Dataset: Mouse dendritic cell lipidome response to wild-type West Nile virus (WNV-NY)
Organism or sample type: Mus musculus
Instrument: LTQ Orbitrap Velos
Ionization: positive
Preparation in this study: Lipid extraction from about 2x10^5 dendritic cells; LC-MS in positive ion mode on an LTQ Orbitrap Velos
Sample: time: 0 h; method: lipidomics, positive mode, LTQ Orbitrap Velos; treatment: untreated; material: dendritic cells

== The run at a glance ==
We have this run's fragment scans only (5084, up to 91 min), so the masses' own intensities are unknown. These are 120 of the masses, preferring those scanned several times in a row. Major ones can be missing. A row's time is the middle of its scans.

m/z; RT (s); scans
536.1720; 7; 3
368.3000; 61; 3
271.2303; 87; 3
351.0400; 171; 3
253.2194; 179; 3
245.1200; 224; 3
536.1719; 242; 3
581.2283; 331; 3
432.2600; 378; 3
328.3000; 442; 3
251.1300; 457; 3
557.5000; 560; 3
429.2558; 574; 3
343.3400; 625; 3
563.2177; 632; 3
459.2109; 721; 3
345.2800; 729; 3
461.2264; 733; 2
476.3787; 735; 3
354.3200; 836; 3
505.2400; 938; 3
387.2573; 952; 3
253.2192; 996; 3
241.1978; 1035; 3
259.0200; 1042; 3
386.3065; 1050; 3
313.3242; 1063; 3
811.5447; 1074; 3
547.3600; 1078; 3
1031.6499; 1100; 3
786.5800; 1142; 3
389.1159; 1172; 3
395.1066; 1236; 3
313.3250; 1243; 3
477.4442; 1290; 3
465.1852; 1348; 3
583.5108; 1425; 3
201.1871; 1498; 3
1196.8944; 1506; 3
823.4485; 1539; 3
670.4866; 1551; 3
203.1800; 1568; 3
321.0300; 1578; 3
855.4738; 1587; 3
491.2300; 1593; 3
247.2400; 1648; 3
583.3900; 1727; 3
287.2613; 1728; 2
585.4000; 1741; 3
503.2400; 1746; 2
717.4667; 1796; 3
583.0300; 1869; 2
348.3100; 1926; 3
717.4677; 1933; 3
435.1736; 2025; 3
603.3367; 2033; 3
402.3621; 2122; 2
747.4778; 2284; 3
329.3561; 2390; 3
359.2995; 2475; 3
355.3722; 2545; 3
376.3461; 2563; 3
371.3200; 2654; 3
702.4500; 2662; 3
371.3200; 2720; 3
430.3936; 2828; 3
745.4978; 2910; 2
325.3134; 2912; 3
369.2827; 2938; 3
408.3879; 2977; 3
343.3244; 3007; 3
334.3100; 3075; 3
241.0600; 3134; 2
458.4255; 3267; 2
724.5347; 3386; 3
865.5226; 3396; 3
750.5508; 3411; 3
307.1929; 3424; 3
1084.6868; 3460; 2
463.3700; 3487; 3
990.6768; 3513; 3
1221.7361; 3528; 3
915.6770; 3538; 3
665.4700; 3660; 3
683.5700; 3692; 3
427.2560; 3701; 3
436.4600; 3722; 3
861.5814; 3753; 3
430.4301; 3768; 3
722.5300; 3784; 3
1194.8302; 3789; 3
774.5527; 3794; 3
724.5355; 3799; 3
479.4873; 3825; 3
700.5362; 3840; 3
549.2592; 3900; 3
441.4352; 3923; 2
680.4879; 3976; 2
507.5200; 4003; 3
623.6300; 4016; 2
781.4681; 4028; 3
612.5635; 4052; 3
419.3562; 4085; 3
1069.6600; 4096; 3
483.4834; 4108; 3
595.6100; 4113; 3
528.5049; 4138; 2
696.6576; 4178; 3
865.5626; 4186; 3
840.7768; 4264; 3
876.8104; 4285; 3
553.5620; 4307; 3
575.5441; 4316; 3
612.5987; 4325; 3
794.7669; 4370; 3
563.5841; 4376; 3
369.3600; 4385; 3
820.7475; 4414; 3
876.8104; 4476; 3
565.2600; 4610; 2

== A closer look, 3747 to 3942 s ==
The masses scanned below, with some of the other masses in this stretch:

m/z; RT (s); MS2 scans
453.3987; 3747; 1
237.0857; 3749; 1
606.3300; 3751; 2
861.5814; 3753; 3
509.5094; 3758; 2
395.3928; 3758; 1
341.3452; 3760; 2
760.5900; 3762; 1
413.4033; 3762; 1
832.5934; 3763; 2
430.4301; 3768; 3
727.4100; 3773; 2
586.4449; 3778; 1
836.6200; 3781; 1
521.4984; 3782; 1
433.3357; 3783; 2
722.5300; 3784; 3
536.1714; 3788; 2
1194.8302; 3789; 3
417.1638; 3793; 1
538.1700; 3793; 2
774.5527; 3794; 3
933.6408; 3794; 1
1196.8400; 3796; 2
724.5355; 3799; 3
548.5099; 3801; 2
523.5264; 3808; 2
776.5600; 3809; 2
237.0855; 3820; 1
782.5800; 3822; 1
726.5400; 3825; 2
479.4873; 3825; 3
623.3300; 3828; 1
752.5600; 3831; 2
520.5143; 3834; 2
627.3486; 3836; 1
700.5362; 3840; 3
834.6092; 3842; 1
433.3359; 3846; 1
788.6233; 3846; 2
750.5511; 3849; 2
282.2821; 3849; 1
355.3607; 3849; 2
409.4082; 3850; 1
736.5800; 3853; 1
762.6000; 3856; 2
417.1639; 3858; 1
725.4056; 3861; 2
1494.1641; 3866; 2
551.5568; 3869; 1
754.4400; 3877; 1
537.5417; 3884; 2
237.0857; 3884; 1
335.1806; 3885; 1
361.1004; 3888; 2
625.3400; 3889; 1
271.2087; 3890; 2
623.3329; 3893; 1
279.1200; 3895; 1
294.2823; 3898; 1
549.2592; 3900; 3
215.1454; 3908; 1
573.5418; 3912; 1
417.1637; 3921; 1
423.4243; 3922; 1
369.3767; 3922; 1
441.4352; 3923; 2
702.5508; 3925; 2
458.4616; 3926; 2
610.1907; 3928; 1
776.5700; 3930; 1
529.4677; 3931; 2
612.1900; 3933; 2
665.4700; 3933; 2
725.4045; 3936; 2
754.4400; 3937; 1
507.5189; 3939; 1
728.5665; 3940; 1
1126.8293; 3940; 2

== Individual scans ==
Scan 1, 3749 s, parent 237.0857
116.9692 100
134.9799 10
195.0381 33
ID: Reads as calcium adduct ion (CaC8H21O3S+). (p = 0.93)

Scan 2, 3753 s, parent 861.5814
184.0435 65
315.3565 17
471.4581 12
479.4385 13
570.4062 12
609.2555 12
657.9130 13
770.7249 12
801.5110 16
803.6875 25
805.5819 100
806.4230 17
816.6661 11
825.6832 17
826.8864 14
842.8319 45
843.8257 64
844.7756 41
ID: Ion formula probably C48H82N2O9P+. This scan alone may not settle the call.

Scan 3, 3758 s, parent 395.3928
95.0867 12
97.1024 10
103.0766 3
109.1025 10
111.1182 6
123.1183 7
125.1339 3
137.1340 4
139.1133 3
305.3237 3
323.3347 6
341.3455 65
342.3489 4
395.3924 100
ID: Ion formula probably C26H51O2+. (p = 0.89).
Assigned peaks:
- 95.0867 C7H11+
- 97.1024 C7H13+
- 103.0766 C5H11O2+
- 109.1025 C8H13+
- 111.1182 C8H15+
- 123.1183 C9H15+
- 125.1339 C9H17+
- 137.1340 C10H17+
- 139.1133 C9H15O+
- 305.3237 C22H41+
- 323.3347 C22H43O+
- 341.3455 C22H45O2+
- 395.3924 C26H51O2+ (precursor)

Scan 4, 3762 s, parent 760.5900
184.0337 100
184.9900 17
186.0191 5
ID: The ion is C42H83NO8P+. (p = 0.92) Likely class: Glycerophospholipids.

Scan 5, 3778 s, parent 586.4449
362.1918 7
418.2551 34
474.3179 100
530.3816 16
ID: Likely formula C36H60NO3P ([M+H]+, ion C36H61NO3P+). (p = 0.81).
Ranked candidates for C36H60NO3P [M+H]+:
- 0.11 CCCCN(CCCC)P(=O)(Oc1ccc(C(C)(C)C)cc1C(C)(C)C)Oc1ccc(C(C)(C)C)cc1C(C)(C)C (in silico)
- 0.03 CC(C)(C)c1cc(C(C)(C)C)c(OP(N)(=O)Oc2c(C(C)(C)C)cc(C(C)(C)C)cc2C(C)(C)C)c(C(C)(C)C)c1 (in silico)
- 0.86 none of these
Assigned peaks:
- 362.1918 C20H29NO3P+
- 418.2551 C24H37NO3P+
- 474.3179 C28H45NO3P+
- 530.3816 C32H53NO3P+

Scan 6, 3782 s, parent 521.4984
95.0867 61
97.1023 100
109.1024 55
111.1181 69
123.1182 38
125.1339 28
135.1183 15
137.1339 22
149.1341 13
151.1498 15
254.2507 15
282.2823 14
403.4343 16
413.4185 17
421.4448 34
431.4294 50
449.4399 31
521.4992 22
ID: Low-mass fragments fit 125.1339 C9H17+, 111.1181 C8H15+, 97.1023 C7H13+. Candidate ion formulas, none certain: C34H65O3+ 0.25.

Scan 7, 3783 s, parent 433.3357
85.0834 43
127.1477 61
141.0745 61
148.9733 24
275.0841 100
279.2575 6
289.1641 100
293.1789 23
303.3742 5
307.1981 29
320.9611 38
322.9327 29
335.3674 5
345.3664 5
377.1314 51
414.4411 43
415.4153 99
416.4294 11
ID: Ion formula probably C27H45O4+. This scan alone may not settle the call. Some main peaks are unassigned, so the spectrum may be mixed.

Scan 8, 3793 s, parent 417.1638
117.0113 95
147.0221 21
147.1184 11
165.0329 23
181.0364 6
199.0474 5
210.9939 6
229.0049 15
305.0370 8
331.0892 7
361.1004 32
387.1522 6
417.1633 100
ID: Tentatively CC(C)(C)c1ccc(OP2OCC3(COP(O)OC3)CO2)c(C(C)(C)C)c1 or a related isomer (C19H30O6P2, [M+H]+). (p = 0.52).
Ranked candidates for C19H30O6P2 [M+H]+:
- 0.35 CC(C)(C)c1ccc(OP2OCC3(COP(O)OC3)CO2)c(C(C)(C)C)c1
- 0.03 CC(C)(C)c1cccc(C(C)(C)C)c1OP1OCC2(COP(O)OC2)CO1 (in silico)
- 0.62 none of these
Assigned peaks:
- 147.0221 C5H8O3P+
- 147.1184 C11H15+
- 210.9939 C5H9O5P2+
- 305.0370 C11H15O6P2+
- 331.0892 C14H21O5P2+
- 361.1004 C15H23O6P2+
- 387.1522 C18H29O5P2+
- 417.1633 C19H31O6P2+ (precursor)

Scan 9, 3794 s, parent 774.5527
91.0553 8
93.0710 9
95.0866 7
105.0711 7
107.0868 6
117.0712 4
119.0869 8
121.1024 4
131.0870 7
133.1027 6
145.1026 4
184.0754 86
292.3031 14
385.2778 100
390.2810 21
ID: The ion is C45H77NO7P+. (p = 0.99). Likely class: Glycerophospholipids.
Assigned peaks:
- 91.0553 C7H7+
- 93.0710 C7H9+
- 95.0866 C7H11+
- 105.0711 C8H9+
- 107.0868 C8H11+
- 117.0712 C9H9+
- 119.0869 C9H11+
- 121.1024 C9H13+
- 131.0870 C10H11+
- 133.1027 C10H13+
- 145.1026 C11H13+
- 184.0754 C5H15NO4P+
- 292.3031 C20H38N+

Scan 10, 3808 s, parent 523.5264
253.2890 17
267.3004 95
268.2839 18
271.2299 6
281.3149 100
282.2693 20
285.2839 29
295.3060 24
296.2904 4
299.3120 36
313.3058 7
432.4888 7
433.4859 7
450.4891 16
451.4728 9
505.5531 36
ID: Ion formula probably C33H67N2O2+. This scan alone may not settle the call. Some main peaks are unassigned, so the spectrum may be mixed.

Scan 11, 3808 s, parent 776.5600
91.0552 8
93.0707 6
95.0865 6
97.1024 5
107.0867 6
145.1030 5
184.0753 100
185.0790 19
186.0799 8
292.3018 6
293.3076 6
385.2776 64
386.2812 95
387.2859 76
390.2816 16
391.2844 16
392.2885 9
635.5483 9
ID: Precursor ion composition C45H79NO7P+; no structure assigned.
Assigned peaks:
- 91.0552 C7H7+
- 93.0707 C7H9+
- 95.0865 C7H11+
- 97.1024 C7H13+
- 107.0867 C8H11+
- 145.1030 C11H13+
- 184.0753 C5H15NO4P+
- 292.3018 C20H38N+
- 635.5483 C43H71O3+

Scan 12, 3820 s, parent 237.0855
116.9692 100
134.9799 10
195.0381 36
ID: Reads as calcium adduct ion (CaC8H21O3S+). (p = 0.93)

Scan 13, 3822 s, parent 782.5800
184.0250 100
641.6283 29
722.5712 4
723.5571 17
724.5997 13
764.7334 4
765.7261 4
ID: Tentatively the lipid PC 34:1 (C42H82NO8P, [M+Na]+). Another ion of the same compound would help confirm this. (p = 0.57)

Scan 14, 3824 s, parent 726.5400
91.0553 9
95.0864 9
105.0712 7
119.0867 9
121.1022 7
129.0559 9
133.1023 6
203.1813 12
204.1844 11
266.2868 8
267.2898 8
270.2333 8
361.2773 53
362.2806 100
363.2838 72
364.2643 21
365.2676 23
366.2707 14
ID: Ion formula probably C41H75NO7P+. What was isolated is the M+2 isotope of that ion. (p = 0.71)

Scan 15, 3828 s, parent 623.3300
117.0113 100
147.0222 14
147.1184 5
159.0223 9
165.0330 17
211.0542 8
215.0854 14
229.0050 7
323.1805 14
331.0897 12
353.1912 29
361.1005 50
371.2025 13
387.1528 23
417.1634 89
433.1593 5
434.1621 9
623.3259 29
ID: Ion formula probably C33H53O7P2+. Another ion of the same compound would help confirm this. (p = 0.90).
Assigned peaks:
- 147.0222 C5H8O3P+
- 147.1184 C11H15+
- 159.0223 C6H8O3P+
- 165.0330 C5H10O4P+
- 215.0854 C10H16O3P+
- 353.1912 C19H30O4P+
- 361.1005 C15H23O6P2+
- 387.1528 C18H29O5P2+
- 417.1634 C19H31O6P2+
- 433.1593 C19H31O7P2+
- 623.3259 C33H53O7P2+ (precursor)

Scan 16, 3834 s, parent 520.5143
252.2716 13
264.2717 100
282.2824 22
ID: [M+H-H2O]+ of Cer 18:1;O2/16:0, C34H67NO3 (rule-based lipid annotation). Double-bond positions are not determined.
Assigned peaks:
- 252.2716 C17H34N+
- 264.2717 C18H34N+
- 282.2824 C18H36NO+

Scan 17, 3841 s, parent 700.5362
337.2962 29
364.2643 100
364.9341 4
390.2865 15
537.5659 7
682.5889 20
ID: The ion is C39H75NO7P+. This scan alone may not settle the call. (p = 0.96).
Assigned peaks:
- 337.2962 C25H37+
- 537.5659 C36H73O2+

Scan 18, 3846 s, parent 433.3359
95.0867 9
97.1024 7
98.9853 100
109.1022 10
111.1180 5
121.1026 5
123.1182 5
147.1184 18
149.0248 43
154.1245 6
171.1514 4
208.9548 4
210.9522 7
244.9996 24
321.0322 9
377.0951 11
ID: Low-mass fragments fit 111.1180 C8H15+, 97.1024 C7H13+.

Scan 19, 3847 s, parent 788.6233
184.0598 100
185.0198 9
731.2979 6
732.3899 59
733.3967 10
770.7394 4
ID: Ion formula probably C44H87NO8P+.

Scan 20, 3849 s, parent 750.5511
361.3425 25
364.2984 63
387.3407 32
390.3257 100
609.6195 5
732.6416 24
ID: The ion is C43H77NO7P+. This scan alone may not settle the call.

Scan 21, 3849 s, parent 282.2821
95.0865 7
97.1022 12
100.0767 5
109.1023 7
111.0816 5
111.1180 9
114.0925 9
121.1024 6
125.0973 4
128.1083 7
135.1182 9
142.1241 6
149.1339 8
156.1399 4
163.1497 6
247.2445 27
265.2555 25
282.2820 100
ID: Tentatively the lipid FA 18:1 amide (C18H35NO, [M+H]+). (p = 0.53).
Assigned peaks:
- 95.0865 C7H11+
- 97.1022 C7H13+
- 100.0767 C5H10NO+
- 109.1023 C8H13+
- 111.0816 C7H11O+
- 111.1180 C8H15+
- 114.0925 C6H12NO+
- 121.1024 C9H13+
- 125.0973 C8H13O+
- 128.1083 C7H14NO+
- 135.1182 C10H15+
- 142.1241 C8H16NO+
- 149.1339 C11H17+
- 156.1399 C9H18NO+
- 247.2445 C18H31+
- 265.2555 C18H33O+
- 282.2820 C18H36NO+ (precursor)

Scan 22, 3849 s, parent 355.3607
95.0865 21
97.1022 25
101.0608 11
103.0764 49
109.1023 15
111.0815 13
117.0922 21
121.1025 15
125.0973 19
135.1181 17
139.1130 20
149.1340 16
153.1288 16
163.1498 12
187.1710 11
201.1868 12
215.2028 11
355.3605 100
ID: The ion is C23H47O2+. (p = 0.99). Likely class: Fatty Acyls.
Assigned peaks:
- 95.0865 C7H11+
- 97.1022 C7H13+
- 101.0608 C5H9O2+
- 103.0764 C5H11O2+
- 109.1023 C8H13+
- 111.0815 C7H11O+
- 117.0922 C6H13O2+
- 121.1025 C9H13+
- 125.0973 C8H13O+
- 135.1181 C10H15+
- 139.1130 C9H15O+
- 149.1340 C11H17+
- 153.1288 C10H17O+
- 163.1498 C12H19+
- 187.1710 C11H23O2+
- 201.1868 C12H25O2+
- 215.2028 C13H27O2+
- 355.3605 C23H47O2+ (precursor)

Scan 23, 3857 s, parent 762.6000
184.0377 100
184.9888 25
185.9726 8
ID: Likely formula C42H84NO8P ([M+H]+, ion C42H85NO8P+). This scan alone may not settle the call. (p = 0.90).
Assigned peaks:
- 184.0377 C4H11NO5P+

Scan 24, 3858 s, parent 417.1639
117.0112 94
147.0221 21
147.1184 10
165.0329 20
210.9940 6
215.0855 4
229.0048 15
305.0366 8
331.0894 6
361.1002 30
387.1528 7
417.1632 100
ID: Tentatively CC(C)(C)c1ccc(OP2OCC3(COP(O)OC3)CO2)c(C(C)(C)C)c1 or a related isomer (C19H30O6P2, [M+H]+). (p = 0.52).
Ranked candidates for C19H30O6P2 [M+H]+:
- 0.35 CC(C)(C)c1ccc(OP2OCC3(COP(O)OC3)CO2)c(C(C)(C)C)c1
- 0.03 CC(C)(C)c1cccc(C(C)(C)C)c1OP1OCC2(COP(O)OC2)CO1 (in silico)
- 0.62 none of these
Assigned peaks:
- 147.0221 C5H8O3P+
- 147.1184 C11H15+
- 210.9940 C5H9O5P2+
- 305.0366 C11H15O6P2+
- 331.0894 C14H21O5P2+
- 361.1002 C15H23O6P2+
- 387.1528 C18H29O5P2+
- 417.1632 C19H31O6P2+ (precursor)

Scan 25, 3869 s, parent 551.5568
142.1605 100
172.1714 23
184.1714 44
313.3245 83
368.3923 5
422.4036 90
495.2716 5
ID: Likely formula C35H70N2O2 ([M+H]+, ion C35H71N2O2+). (p = 0.99).
Assigned peaks:
- 142.1605 C9H20N+
- 172.1714 C10H22NO+
- 184.1714 C11H22NO+
- 313.3245 C19H41N2O+
- 368.3923 C24H50NO+
- 422.4036 C27H52NO2+

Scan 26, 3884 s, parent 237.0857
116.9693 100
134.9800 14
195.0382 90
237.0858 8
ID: Reads as calcium adduct ion (CaC8H21O3S+). (p = 0.93)

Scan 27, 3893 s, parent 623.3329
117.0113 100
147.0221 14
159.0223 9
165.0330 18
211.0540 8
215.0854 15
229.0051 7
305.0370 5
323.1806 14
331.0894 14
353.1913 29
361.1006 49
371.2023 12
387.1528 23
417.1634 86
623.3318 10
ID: Ion formula probably C33H53O7P2+. Another ion of the same compound would help confirm this. (p = 0.87).
Assigned peaks:
- 147.0221 C5H8O3P+
- 159.0223 C6H8O3P+
- 165.0330 C5H10O4P+
- 211.0540 C10H12O3P+
- 215.0854 C10H16O3P+
- 353.1913 C19H30O4P+
- 361.1006 C15H23O6P2+
- 387.1528 C18H29O5P2+
- 417.1634 C19H31O6P2+
- 623.3318 C33H53O7P2+ (precursor)

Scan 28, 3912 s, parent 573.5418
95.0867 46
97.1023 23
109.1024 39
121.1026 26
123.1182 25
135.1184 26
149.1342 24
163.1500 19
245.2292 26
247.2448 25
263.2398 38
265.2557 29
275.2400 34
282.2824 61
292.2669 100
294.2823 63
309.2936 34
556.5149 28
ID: Likely formula C37H68N2O2 ([M+H]+, ion C37H69N2O2+). (p = 0.93).
Ranked candidates for C37H68N2O2 [M+H]+:
- 0.21 CCCCCC=CCC=CCCCCCCCC(=O)NCNC(=O)CCCCCCCC=CCCCCCCCC (in silico)
- 0.79 none of these
Assigned peaks:
- 95.0867 C7H11+
- 97.1023 C7H13+
- 109.1024 C8H13+
- 121.1026 C9H13+
- 123.1182 C9H15+
- 135.1184 C10H15+
- 149.1342 C11H17+
- 163.1500 C12H19+
- 245.2292 C18H29+
- 247.2448 C18H31+
- 263.2398 C18H31O+
- 265.2557 C18H33O+
- 275.2400 C19H31O+
- 282.2824 C18H36NO+
- 292.2669 C19H34NO+
- 294.2823 C19H36NO+
- 309.2936 C19H37N2O+
- 556.5149 C37H66NO2+

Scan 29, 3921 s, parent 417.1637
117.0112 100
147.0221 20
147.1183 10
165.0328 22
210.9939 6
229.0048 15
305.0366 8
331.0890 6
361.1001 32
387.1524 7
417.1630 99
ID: Tentatively CC(C)(C)c1ccc(OP2OCC3(COP(O)OC3)CO2)c(C(C)(C)C)c1 or a related isomer (C19H30O6P2, [M+H]+). (p = 0.52).
Ranked candidates for C19H30O6P2 [M+H]+:
- 0.35 CC(C)(C)c1ccc(OP2OCC3(COP(O)OC3)CO2)c(C(C)(C)C)c1
- 0.03 CC(C)(C)c1cccc(C(C)(C)C)c1OP1OCC2(COP(O)OC2)CO1 (in silico)
- 0.62 none of these
Assigned peaks:
- 147.0221 C5H8O3P+
- 147.1183 C11H15+
- 210.9939 C5H9O5P2+
- 305.0366 C11H15O6P2+
- 331.0890 C14H21O5P2+
- 361.1001 C15H23O6P2+
- 387.1524 C18H29O5P2+
- 417.1630 C19H31O6P2+ (precursor)

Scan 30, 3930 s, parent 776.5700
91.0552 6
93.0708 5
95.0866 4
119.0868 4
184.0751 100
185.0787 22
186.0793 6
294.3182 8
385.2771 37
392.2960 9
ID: The ion is C45H79NO7P+. (p = 0.99). Likely class: Glycerophospholipids.
Assigned peaks:
- 91.0552 C7H7+
- 93.0708 C7H9+
- 95.0866 C7H11+
- 119.0868 C9H11+
- 184.0751 C5H15NO4P+
- 294.3182 C20H40N+

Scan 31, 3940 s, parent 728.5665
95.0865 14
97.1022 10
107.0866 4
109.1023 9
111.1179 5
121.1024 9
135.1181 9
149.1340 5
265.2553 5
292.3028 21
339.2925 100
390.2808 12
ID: Likely formula C41H78NO7P ([M+H]+, ion C41H79NO7P+). (p = 0.94). Likely class: Glycerophospholipids.
Assigned peaks:
- 95.0865 C7H11+
- 97.1022 C7H13+
- 107.0866 C8H11+
- 109.1023 C8H13+
- 111.1179 C8H15+
- 121.1024 C9H13+
- 135.1181 C10H15+
- 149.1340 C11H17+
- 265.2553 C18H33O+
- 292.3028 C20H38N+
- 339.2925 C21H39O3+

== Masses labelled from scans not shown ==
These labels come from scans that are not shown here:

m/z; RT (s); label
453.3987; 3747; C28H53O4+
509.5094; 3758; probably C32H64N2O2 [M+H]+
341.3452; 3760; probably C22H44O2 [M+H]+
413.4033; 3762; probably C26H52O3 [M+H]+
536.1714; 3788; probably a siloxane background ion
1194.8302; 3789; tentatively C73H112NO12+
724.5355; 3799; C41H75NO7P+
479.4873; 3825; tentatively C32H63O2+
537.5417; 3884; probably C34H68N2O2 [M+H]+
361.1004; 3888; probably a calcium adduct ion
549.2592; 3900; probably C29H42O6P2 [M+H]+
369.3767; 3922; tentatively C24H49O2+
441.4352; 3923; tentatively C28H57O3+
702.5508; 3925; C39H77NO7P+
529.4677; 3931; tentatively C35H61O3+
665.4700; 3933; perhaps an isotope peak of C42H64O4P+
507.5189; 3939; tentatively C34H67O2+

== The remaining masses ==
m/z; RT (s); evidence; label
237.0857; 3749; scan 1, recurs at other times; probably a calcium adduct ion (perhaps background, or a peak's tail)
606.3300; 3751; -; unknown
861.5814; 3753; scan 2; tentatively C48H82N2O9P+
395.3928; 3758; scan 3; tentatively C26H51O2+
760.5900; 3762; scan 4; C42H83NO8P+
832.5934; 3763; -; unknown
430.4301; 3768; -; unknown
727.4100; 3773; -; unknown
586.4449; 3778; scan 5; probably C36H60NO3P [M+H]+
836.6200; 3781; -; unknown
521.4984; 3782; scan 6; unknown
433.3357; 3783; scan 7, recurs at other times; tentatively C27H45O4+ (the spectrum may be mixed) (perhaps background, or a peak's tail)
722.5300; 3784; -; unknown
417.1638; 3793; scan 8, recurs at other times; tentatively CC(C)(C)c1ccc(OP2OCC3(COP(O)OC3)CO2)c(C(C)(C)C)c1 or an isomer, C19H30O6P2 [M+H]+, usually a lab contaminant (perhaps background, or a peak's tail)
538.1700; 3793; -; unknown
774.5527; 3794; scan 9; C45H77NO7P+
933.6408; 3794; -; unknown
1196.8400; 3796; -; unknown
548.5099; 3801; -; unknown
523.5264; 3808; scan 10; tentatively C33H67N2O2+ (the spectrum may be mixed)
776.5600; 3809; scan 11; C45H79NO7P+
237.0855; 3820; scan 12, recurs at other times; probably a calcium adduct ion (perhaps background, or a peak's tail)
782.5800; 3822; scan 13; tentatively PC 34:1, C42H82NO8P [M+Na]+
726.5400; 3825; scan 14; perhaps an isotope peak of C41H75NO7P+
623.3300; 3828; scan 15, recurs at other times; tentatively C33H53O7P2+ (perhaps background, or a peak's tail)
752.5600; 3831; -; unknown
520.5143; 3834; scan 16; Cer 18:1;O2/16:0, C34H67NO3 [M+H-H2O]+
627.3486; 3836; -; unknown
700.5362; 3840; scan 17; probably C39H75NO7P+
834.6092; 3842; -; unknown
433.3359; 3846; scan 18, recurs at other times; unknown (perhaps background, or a peak's tail)
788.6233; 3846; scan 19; tentatively C44H87NO8P+
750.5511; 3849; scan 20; probably C43H77NO7P+
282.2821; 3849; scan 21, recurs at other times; tentatively FA 18:1 amide, C18H35NO [M+H]+, usually a lab contaminant (perhaps background, or a peak's tail)
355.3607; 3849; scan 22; C23H47O2+
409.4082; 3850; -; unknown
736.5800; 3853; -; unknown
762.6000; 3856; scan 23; probably C42H84NO8P [M+H]+
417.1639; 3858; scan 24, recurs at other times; tentatively CC(C)(C)c1ccc(OP2OCC3(COP(O)OC3)CO2)c(C(C)(C)C)c1 or an isomer, C19H30O6P2 [M+H]+, usually a lab contaminant (perhaps background, or a peak's tail)
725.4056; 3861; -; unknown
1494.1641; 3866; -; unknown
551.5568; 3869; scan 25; probably C35H70N2O2 [M+H]+
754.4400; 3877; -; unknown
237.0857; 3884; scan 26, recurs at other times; probably a calcium adduct ion (perhaps background, or a peak's tail)
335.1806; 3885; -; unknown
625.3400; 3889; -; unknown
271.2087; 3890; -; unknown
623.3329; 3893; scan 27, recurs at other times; tentatively C33H53O7P2+ (perhaps background, or a peak's tail)
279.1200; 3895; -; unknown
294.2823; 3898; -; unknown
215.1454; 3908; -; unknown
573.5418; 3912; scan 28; probably C37H68N2O2 [M+H]+
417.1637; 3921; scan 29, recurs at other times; tentatively CC(C)(C)c1ccc(OP2OCC3(COP(O)OC3)CO2)c(C(C)(C)C)c1 or an isomer, C19H30O6P2 [M+H]+, usually a lab contaminant (perhaps background, or a peak's tail)
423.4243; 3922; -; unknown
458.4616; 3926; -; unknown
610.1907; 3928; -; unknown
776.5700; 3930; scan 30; C45H79NO7P+
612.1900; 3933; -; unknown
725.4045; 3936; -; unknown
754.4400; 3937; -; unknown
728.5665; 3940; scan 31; probably C41H78NO7P [M+H]+
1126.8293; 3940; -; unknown